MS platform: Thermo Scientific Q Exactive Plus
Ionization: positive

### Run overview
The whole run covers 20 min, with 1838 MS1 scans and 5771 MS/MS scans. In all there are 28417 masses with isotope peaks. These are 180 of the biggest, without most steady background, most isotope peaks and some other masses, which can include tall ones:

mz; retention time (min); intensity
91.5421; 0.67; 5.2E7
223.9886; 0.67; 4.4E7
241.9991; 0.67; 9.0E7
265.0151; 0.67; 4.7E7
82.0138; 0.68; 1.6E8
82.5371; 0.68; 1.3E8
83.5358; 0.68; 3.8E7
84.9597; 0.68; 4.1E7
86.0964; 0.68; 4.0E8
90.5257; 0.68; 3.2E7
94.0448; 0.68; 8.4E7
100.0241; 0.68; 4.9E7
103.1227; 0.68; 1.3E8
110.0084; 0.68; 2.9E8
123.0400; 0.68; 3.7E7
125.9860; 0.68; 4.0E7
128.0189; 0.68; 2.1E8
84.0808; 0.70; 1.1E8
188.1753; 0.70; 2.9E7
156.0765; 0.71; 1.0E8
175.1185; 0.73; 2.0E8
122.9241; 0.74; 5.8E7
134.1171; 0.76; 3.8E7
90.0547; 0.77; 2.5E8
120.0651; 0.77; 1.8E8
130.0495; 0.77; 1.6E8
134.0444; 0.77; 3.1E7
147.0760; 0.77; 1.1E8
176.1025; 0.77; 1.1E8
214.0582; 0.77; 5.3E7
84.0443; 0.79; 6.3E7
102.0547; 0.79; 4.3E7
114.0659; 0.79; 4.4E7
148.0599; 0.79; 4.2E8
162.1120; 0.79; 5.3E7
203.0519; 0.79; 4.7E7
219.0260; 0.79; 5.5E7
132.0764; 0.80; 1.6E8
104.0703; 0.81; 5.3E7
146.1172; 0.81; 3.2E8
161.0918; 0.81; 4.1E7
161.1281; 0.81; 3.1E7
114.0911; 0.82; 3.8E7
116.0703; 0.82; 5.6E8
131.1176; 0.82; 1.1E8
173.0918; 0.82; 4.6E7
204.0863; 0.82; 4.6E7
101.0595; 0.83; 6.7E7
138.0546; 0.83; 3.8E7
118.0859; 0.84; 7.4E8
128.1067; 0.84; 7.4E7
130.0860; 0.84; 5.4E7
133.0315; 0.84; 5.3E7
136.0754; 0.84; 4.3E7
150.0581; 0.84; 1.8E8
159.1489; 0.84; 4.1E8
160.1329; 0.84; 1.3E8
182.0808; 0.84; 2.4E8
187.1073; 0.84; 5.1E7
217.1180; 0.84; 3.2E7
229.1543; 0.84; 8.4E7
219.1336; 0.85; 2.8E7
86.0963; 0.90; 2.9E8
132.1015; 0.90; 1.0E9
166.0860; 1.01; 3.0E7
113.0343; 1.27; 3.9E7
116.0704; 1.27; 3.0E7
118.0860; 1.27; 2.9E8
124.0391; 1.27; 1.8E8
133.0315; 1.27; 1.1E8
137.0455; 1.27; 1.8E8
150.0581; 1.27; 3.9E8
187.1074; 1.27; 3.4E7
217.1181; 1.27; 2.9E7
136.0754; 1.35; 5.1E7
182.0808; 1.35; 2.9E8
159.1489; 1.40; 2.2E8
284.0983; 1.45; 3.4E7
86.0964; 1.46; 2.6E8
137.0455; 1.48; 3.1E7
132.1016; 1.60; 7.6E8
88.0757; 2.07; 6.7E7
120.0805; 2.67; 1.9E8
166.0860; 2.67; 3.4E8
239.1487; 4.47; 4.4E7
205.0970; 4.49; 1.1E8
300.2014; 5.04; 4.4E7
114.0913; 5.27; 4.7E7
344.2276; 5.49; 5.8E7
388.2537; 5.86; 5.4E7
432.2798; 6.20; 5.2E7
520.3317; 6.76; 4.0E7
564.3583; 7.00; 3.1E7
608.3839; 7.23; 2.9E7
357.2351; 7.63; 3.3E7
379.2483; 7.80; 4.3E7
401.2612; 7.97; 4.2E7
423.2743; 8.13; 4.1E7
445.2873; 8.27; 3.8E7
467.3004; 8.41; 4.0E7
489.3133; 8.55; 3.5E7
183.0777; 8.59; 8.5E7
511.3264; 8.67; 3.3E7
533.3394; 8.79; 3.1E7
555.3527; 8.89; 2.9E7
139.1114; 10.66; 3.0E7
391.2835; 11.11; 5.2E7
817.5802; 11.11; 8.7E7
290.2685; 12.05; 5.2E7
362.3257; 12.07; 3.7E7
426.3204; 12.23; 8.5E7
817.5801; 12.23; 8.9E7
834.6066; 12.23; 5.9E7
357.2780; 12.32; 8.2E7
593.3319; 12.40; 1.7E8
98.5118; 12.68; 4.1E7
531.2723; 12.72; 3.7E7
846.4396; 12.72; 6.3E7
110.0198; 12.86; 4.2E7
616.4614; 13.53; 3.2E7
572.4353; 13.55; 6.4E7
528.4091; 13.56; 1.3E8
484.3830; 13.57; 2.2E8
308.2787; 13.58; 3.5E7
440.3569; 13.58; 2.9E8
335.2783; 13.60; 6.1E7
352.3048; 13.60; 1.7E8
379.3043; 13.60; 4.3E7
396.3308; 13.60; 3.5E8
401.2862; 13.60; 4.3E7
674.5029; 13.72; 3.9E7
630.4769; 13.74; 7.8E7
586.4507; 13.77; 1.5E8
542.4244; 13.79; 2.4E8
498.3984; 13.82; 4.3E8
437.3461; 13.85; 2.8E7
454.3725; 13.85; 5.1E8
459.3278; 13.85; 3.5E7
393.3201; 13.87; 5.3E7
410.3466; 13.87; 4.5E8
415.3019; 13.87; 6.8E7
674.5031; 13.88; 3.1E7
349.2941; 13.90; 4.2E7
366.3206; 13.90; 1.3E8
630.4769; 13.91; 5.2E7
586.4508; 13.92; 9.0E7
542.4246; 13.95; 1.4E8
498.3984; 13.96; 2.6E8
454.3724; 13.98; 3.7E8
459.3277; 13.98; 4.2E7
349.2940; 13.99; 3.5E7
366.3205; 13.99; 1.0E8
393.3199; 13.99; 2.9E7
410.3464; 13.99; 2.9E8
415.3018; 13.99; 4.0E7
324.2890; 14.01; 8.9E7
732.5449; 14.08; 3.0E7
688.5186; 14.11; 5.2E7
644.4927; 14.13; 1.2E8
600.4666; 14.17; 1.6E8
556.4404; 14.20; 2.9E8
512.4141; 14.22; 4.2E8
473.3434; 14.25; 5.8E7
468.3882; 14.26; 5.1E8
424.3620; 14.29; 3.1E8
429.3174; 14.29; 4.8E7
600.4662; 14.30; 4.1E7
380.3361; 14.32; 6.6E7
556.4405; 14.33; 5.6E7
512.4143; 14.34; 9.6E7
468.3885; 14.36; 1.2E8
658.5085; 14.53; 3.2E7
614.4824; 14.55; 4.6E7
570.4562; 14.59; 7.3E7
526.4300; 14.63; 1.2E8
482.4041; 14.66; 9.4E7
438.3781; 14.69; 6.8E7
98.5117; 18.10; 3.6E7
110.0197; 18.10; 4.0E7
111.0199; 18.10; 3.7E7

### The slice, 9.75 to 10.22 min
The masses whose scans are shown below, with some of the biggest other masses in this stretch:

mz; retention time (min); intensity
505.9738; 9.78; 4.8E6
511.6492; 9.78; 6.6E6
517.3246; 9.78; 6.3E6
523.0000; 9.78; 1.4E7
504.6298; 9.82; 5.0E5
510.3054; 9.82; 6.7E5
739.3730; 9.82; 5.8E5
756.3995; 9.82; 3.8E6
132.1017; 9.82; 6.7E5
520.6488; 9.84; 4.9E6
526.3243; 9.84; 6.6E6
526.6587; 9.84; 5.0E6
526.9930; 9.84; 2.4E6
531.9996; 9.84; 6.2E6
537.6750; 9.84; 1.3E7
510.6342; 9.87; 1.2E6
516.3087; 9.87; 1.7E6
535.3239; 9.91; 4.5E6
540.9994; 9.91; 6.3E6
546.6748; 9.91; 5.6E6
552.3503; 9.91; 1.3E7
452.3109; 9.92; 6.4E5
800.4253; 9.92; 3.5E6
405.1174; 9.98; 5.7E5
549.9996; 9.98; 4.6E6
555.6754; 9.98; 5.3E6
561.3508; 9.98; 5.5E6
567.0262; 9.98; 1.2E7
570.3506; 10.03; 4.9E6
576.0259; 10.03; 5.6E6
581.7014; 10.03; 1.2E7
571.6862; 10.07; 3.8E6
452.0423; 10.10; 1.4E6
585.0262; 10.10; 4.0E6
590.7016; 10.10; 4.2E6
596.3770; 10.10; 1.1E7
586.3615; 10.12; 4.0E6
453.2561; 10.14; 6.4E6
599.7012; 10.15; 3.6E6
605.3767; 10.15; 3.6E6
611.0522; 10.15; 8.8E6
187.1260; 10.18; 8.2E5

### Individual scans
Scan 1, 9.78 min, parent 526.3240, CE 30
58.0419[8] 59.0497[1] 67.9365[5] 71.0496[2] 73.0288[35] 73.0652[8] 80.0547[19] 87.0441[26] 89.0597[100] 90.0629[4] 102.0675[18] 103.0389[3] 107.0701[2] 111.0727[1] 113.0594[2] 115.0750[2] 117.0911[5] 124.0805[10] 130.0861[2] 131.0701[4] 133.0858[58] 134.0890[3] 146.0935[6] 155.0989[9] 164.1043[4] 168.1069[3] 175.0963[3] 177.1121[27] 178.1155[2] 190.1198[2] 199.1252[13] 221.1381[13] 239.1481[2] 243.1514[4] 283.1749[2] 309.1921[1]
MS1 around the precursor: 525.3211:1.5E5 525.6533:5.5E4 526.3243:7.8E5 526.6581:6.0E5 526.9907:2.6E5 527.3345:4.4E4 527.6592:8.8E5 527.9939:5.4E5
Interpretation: Reads as multiply charged ion. Another ion of the same compound would help confirm this. Estimated probability 0.90. The spectrum may be mixed.

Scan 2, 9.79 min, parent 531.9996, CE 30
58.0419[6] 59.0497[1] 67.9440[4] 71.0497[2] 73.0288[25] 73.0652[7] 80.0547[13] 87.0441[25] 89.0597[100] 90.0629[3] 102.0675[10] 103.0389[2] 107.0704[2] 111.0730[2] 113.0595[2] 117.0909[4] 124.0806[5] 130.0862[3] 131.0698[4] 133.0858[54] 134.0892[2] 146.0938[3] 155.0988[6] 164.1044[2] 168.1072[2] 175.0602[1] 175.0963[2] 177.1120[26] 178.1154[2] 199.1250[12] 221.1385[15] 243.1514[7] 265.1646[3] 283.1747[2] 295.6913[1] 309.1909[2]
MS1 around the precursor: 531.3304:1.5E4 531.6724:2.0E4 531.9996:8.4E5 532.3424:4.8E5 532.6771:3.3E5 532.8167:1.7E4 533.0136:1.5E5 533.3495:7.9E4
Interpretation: Reads as multiply charged ion. Another ion of the same compound would help confirm this. Estimated probability 0.90. The spectrum may be mixed.

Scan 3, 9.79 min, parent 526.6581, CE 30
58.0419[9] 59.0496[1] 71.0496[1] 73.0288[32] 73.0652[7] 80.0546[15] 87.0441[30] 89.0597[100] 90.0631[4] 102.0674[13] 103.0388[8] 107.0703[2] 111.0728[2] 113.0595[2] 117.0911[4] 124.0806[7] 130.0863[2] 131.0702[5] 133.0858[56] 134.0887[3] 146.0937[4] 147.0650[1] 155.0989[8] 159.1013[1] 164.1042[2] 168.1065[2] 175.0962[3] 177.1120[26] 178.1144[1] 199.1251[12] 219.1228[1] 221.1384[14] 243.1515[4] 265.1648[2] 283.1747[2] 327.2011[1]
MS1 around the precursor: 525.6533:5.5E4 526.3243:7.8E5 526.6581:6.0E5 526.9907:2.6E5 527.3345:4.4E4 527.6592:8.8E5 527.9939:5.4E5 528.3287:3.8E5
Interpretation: By mass alone: 133.0858 C6H13O3+, 103.0388 C4H7O3+, 89.0597 C4H9O2+, 87.0441 C4H7O2+, 73.0652 C4H9O+, 73.0288 C3H5O2+. The spectrum may be mixed.

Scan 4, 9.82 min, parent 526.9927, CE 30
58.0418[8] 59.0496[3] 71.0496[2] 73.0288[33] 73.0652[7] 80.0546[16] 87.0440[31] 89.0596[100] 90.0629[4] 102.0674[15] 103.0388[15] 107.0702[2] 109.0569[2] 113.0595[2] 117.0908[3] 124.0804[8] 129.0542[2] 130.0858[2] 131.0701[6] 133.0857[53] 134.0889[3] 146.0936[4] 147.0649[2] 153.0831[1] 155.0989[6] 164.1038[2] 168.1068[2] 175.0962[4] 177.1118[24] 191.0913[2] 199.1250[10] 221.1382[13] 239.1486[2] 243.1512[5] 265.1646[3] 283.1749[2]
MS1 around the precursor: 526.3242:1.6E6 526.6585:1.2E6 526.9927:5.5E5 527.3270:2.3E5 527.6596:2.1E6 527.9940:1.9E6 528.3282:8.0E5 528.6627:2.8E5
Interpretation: By mass alone: 133.0857 C6H13O3+, 131.0701 C6H11O3+, 103.0388 C4H7O3+, 89.0596 C4H9O2+, 87.0440 C4H7O2+, 73.0652 C4H9O+, 73.0288 C3H5O2+. The spectrum may be mixed.

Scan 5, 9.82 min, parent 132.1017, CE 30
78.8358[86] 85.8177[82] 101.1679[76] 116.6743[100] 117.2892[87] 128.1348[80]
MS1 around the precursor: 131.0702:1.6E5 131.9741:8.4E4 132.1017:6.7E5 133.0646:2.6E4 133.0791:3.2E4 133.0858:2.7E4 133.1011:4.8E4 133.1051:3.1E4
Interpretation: Ion formula C6H14NO2+; adduct and structure open. A better scan would help confirm this. Much of the strong signal is not assigned to this ion.

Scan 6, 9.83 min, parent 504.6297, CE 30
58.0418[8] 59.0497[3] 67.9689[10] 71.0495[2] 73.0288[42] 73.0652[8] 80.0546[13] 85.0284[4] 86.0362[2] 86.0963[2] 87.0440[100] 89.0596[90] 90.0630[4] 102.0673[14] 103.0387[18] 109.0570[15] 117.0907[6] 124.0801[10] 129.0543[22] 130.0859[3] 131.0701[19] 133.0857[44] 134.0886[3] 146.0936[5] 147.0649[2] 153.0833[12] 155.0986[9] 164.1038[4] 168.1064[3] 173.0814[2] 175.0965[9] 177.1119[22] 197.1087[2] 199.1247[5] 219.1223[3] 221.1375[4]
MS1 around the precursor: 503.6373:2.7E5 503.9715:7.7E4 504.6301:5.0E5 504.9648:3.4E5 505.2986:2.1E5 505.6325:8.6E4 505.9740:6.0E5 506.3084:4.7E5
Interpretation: By mass alone: 133.0857 C6H13O3+, 131.0701 C6H11O3+, 129.0543 C6H9O3+, 117.0907 C6H13O2+, 103.0387 C4H7O3+, 89.0596 C4H9O2+, 87.0440 C4H7O2+, 73.0652 C4H9O+, 73.0288 C3H5O2+. The spectrum may be mixed.

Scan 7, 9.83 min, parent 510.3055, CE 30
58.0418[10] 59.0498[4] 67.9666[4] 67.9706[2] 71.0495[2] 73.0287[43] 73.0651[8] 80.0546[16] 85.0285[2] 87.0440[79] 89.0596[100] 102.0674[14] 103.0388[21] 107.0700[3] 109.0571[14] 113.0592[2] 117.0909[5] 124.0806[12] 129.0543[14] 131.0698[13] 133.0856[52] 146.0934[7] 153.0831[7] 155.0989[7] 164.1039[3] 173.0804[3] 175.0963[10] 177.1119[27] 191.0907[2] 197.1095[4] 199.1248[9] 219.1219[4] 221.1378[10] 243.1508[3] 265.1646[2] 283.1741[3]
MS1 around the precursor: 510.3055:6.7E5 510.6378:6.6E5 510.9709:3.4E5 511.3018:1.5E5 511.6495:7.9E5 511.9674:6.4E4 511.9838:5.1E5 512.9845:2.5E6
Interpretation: By mass alone: 133.0856 C6H13O3+, 131.0698 C6H11O3+, 129.0543 C6H9O3+, 103.0388 C4H7O3+, 89.0596 C4H9O2+, 87.0440 C4H7O2+, 73.0651 C4H9O+, 73.0287 C3H5O2+. The spectrum may be mixed.

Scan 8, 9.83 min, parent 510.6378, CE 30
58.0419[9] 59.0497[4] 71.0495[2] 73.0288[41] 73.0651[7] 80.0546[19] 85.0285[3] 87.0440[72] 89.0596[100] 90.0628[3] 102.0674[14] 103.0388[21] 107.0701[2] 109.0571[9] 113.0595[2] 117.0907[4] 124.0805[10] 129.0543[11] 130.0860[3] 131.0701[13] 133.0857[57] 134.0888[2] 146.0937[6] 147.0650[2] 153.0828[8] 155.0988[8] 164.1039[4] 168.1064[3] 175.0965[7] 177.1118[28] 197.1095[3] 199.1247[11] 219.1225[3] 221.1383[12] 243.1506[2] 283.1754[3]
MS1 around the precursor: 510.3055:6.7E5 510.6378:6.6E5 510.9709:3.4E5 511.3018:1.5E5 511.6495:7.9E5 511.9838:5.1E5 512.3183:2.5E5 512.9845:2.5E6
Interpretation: By mass alone: 133.0857 C6H13O3+, 131.0701 C6H11O3+, 129.0543 C6H9O3+, 103.0388 C4H7O3+, 89.0596 C4H9O2+, 87.0440 C4H7O2+, 73.0651 C4H9O+, 73.0288 C3H5O2+. The spectrum may be mixed.

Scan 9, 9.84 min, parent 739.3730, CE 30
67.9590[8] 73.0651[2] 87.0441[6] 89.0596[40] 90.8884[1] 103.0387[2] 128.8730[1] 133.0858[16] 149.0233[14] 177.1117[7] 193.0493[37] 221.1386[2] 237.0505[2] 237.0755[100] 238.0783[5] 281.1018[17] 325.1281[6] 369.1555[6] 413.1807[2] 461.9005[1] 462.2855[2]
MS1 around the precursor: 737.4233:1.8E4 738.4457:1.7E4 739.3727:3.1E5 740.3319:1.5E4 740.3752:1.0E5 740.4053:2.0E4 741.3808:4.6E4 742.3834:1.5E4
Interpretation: Tentative composition C34H59O17+. Estimated probability 0.66.
Peaks: 325.1281: C16H21O7+; 281.1018: C14H17O6+; 237.0755: C12H13O5+; 193.0493: C10H9O4+; 177.1117: C8H17O4+; 149.0233: C8H5O3+; 133.0858: C6H13O3+; 89.0596: C4H9O2+; 87.0441: C4H7O2+

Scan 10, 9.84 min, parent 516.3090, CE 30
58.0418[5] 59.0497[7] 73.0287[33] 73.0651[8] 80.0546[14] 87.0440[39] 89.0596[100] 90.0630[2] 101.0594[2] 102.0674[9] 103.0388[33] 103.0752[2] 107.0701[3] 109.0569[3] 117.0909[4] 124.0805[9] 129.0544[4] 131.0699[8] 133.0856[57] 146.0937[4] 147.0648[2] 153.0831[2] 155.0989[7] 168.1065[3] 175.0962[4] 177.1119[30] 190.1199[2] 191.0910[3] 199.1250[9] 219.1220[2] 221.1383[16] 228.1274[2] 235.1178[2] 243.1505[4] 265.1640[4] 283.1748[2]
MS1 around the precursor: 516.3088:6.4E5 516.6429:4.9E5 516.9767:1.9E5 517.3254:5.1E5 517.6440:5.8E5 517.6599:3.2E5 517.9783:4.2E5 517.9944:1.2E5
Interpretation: By mass alone: 133.0856 C6H13O3+, 131.0699 C6H11O3+, 103.0388 C4H7O3+, 89.0596 C4H9O2+, 87.0440 C4H7O2+, 73.0651 C4H9O+, 73.0287 C3H5O2+, 59.0497 C3H7O+. Tentative formulas, best first: C26H47NO7P+, score 0.20. The spectrum may be mixed.

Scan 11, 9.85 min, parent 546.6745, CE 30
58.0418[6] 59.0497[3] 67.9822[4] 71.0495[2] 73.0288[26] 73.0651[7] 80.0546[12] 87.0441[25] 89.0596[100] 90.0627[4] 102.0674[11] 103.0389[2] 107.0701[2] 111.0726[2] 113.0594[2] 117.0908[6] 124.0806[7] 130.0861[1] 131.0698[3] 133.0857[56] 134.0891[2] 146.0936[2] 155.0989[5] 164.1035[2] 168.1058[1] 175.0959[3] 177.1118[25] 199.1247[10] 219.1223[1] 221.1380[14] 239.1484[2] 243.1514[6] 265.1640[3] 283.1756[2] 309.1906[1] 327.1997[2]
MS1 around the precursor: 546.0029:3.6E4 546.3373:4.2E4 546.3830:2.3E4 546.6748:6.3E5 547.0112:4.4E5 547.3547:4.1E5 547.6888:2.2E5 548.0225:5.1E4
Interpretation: Reads as multiply charged ion. Another ion of the same compound would help confirm this. Estimated probability 0.90. The spectrum may be mixed.

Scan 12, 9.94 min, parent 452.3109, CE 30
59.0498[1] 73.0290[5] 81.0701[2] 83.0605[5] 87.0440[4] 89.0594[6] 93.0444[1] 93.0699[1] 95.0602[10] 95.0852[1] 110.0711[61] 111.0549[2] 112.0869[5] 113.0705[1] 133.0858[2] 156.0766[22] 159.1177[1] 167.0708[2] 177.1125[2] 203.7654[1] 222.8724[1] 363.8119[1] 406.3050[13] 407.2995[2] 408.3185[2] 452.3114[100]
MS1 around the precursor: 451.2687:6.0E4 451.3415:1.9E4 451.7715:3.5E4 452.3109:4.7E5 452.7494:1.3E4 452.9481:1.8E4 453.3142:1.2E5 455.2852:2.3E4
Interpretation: Likely formula C24H41N3O5 ([M+H]+, ion C24H42N3O5+). Estimated probability 0.90.
Ranked candidates for C24H41N3O5 [M+H]+: 0.09 O=C(O)CCCCCCCCCCCCCCCCC(=O)NC(Cc1cnc[nH]1)C(=O)O (in silico); 0.05 O=C(CCCCCCCC1OC1CCCCCCCCO)NC(Cc1cnc[nH]1)C(=O)O (in silico); 0.86 other
Peaks: 452.3114: C24H42N3O5+ (precursor); 406.3050: C23H40N3O3+ (loss of CH2O2); 156.0766: C6H10N3O2+; 112.0869: C5H10N3+; 110.0711: C5H8N3+; 95.0602: C5H7N2+; 87.0440: C4H7O2+; 83.0605: C4H7N2+; 73.0290: C3H5O2+

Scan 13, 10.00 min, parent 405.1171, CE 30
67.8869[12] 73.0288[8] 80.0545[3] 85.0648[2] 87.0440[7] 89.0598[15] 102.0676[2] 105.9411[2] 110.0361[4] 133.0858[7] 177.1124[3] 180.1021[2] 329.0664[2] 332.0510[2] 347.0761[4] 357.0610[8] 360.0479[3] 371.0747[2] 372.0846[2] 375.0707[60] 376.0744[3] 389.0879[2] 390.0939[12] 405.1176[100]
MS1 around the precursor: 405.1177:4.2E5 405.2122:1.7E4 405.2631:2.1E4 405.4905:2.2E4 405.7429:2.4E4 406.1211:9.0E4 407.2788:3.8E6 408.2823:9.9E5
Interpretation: Likely formula C20H20O9 ([M+H]+, ion C20H21O9+). Estimated probability 0.93.
Peaks: 405.1176: C20H21O9+ (precursor); 390.0939: C19H18O9+•; 375.0707: C18H15O9+ (loss of C2H6); 357.0610: C18H13O8+; 347.0761: C17H15O8+ (loss of C3H6O); 133.0858: C6H13O3+; 89.0598: C4H9O2+; 87.0440: C4H7O2+; 73.0288: C3H5O2+

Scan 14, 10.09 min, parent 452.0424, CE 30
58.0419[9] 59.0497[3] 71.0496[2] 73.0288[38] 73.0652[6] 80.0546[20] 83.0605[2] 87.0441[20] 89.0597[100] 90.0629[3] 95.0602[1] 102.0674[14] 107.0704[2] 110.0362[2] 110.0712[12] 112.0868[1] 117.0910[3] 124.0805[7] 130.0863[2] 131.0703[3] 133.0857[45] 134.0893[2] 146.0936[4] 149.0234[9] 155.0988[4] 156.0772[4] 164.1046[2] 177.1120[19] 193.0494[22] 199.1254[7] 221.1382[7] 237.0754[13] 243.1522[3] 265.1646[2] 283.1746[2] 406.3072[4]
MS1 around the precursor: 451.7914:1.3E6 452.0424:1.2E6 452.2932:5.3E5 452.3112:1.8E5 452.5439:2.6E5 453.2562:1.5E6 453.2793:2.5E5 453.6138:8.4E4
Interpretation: By mass alone: 133.0857 C6H13O3+, 110.0712 C5H8N3+, 89.0597 C4H9O2+, 87.0441 C4H7O2+, 73.0652 C4H9O+, 73.0288 C3H5O2+. The spectrum may be mixed.

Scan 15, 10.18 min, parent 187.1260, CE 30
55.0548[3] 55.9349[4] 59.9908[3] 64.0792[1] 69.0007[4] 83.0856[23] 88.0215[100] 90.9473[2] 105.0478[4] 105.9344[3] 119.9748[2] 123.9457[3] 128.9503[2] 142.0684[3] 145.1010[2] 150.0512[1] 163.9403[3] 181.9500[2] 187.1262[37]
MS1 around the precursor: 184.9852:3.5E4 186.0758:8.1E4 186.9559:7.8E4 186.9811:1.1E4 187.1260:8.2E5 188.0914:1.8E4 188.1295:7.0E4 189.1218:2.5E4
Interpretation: Tentatively 3-cyclohexyl-1,1-dimethylthiourea, CN(C)C(=S)NC1CCCCC1 or a related isomer (C9H18N2S, [M+H]+). Estimated probability 0.52.
Ranked candidates for C9H18N2S [M+H]+: 0.47 3-cyclohexyl-1,1-dimethylthiourea, CN(C)C(=S)NC1CCCCC1; 0.53 other
Peaks: 187.1262: C9H19N2S+ (precursor); 88.0215: C3H6NS+ (loss of C6H13N); 83.0856: C6H11+ (loss of C3H8N2S)

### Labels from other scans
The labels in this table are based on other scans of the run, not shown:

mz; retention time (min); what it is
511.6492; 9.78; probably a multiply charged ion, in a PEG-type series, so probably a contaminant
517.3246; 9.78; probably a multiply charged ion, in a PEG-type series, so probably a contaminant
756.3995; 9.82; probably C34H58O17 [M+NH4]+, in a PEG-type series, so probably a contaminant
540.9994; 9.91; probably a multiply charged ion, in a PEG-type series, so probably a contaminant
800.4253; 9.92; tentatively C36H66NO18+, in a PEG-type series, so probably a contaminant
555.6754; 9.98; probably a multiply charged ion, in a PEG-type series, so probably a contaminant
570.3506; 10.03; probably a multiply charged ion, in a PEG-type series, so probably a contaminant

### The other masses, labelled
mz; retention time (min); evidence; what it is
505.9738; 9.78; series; probably a PEG-type polymer or detergent, one of a series with steps of C2H4O
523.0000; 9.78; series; probably a PEG-type polymer or detergent, one of a series with steps of C2H4O
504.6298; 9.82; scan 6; unassigned
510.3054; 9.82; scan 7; unassigned
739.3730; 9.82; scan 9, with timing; probably [M+H]+ of the molecule that gives 756.3995 (C34H58O17), in a PEG-type series, so probably a contaminant
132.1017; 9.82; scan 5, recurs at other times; probably C6H14NO2+ (the spectrum may be mixed) (perhaps background, or a peak's tail)
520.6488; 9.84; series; probably a PEG-type polymer or detergent, one of a series with steps of C2H4O
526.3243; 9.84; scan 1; probably a multiply charged ion, in a PEG-type series, so probably a contaminant
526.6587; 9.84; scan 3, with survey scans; probably an isotope peak of 526.3243
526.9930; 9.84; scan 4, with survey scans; probably an isotope peak of 526.3243
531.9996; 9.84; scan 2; probably a multiply charged ion, in a PEG-type series, so probably a contaminant
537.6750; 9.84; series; probably a PEG-type polymer or detergent, one of a series with steps of C2H4O
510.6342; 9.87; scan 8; unassigned
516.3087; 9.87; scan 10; unassigned
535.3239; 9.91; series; probably a PEG-type polymer or detergent, one of a series with steps of C2H4O
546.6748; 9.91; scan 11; probably a multiply charged ion, in a PEG-type series, so probably a contaminant
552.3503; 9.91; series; probably a PEG-type polymer or detergent, one of a series with steps of C2H4O
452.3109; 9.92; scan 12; probably C24H41N3O5 [M+H]+
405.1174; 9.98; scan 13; probably C20H20O9 [M+H]+
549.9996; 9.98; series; probably a PEG-type polymer or detergent, one of a series with steps of C2H4O
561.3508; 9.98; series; probably a PEG-type polymer or detergent, one of a series with steps of C2H4O
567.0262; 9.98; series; probably a PEG-type polymer or detergent, one of a series with steps of C2H4O
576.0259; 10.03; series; probably a PEG-type polymer or detergent, one of a series with steps of C2H4O
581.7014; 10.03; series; probably a PEG-type polymer or detergent, one of a series with steps of C2H4O
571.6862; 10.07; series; probably a PEG-type polymer or detergent, one of a series with steps of C2H4O
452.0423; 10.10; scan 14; unassigned
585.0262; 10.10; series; probably a PEG-type polymer or detergent, one of a series with steps of C2H4O
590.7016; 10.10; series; probably a PEG-type polymer or detergent, one of a series with steps of C2H4O
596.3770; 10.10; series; probably a PEG-type polymer or detergent, one of a series with steps of C2H4O
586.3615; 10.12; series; probably a PEG-type polymer or detergent, one of a series with steps of C2H4O
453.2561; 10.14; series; probably a PEG-type polymer or detergent, one of a series with steps of C2H4O
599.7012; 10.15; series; probably a PEG-type polymer or detergent, one of a series with steps of C2H4O
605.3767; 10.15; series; probably a PEG-type polymer or detergent, one of a series with steps of C2H4O
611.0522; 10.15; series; probably a PEG-type polymer or detergent, one of a series with steps of C2H4O
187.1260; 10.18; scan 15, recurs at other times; tentatively 3-cyclohexyl-1,1-dimethylthiourea or an isomer, C9H18N2S [M+H]+ (perhaps background, or a peak's tail)

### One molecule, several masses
- At 9.82 min, 2 masses probably come from one molecule, C34H58O17, in a PEG-type series, so probably a contaminant: 756.3995 [M+NH4]+ and 739.3730 [M+H]+.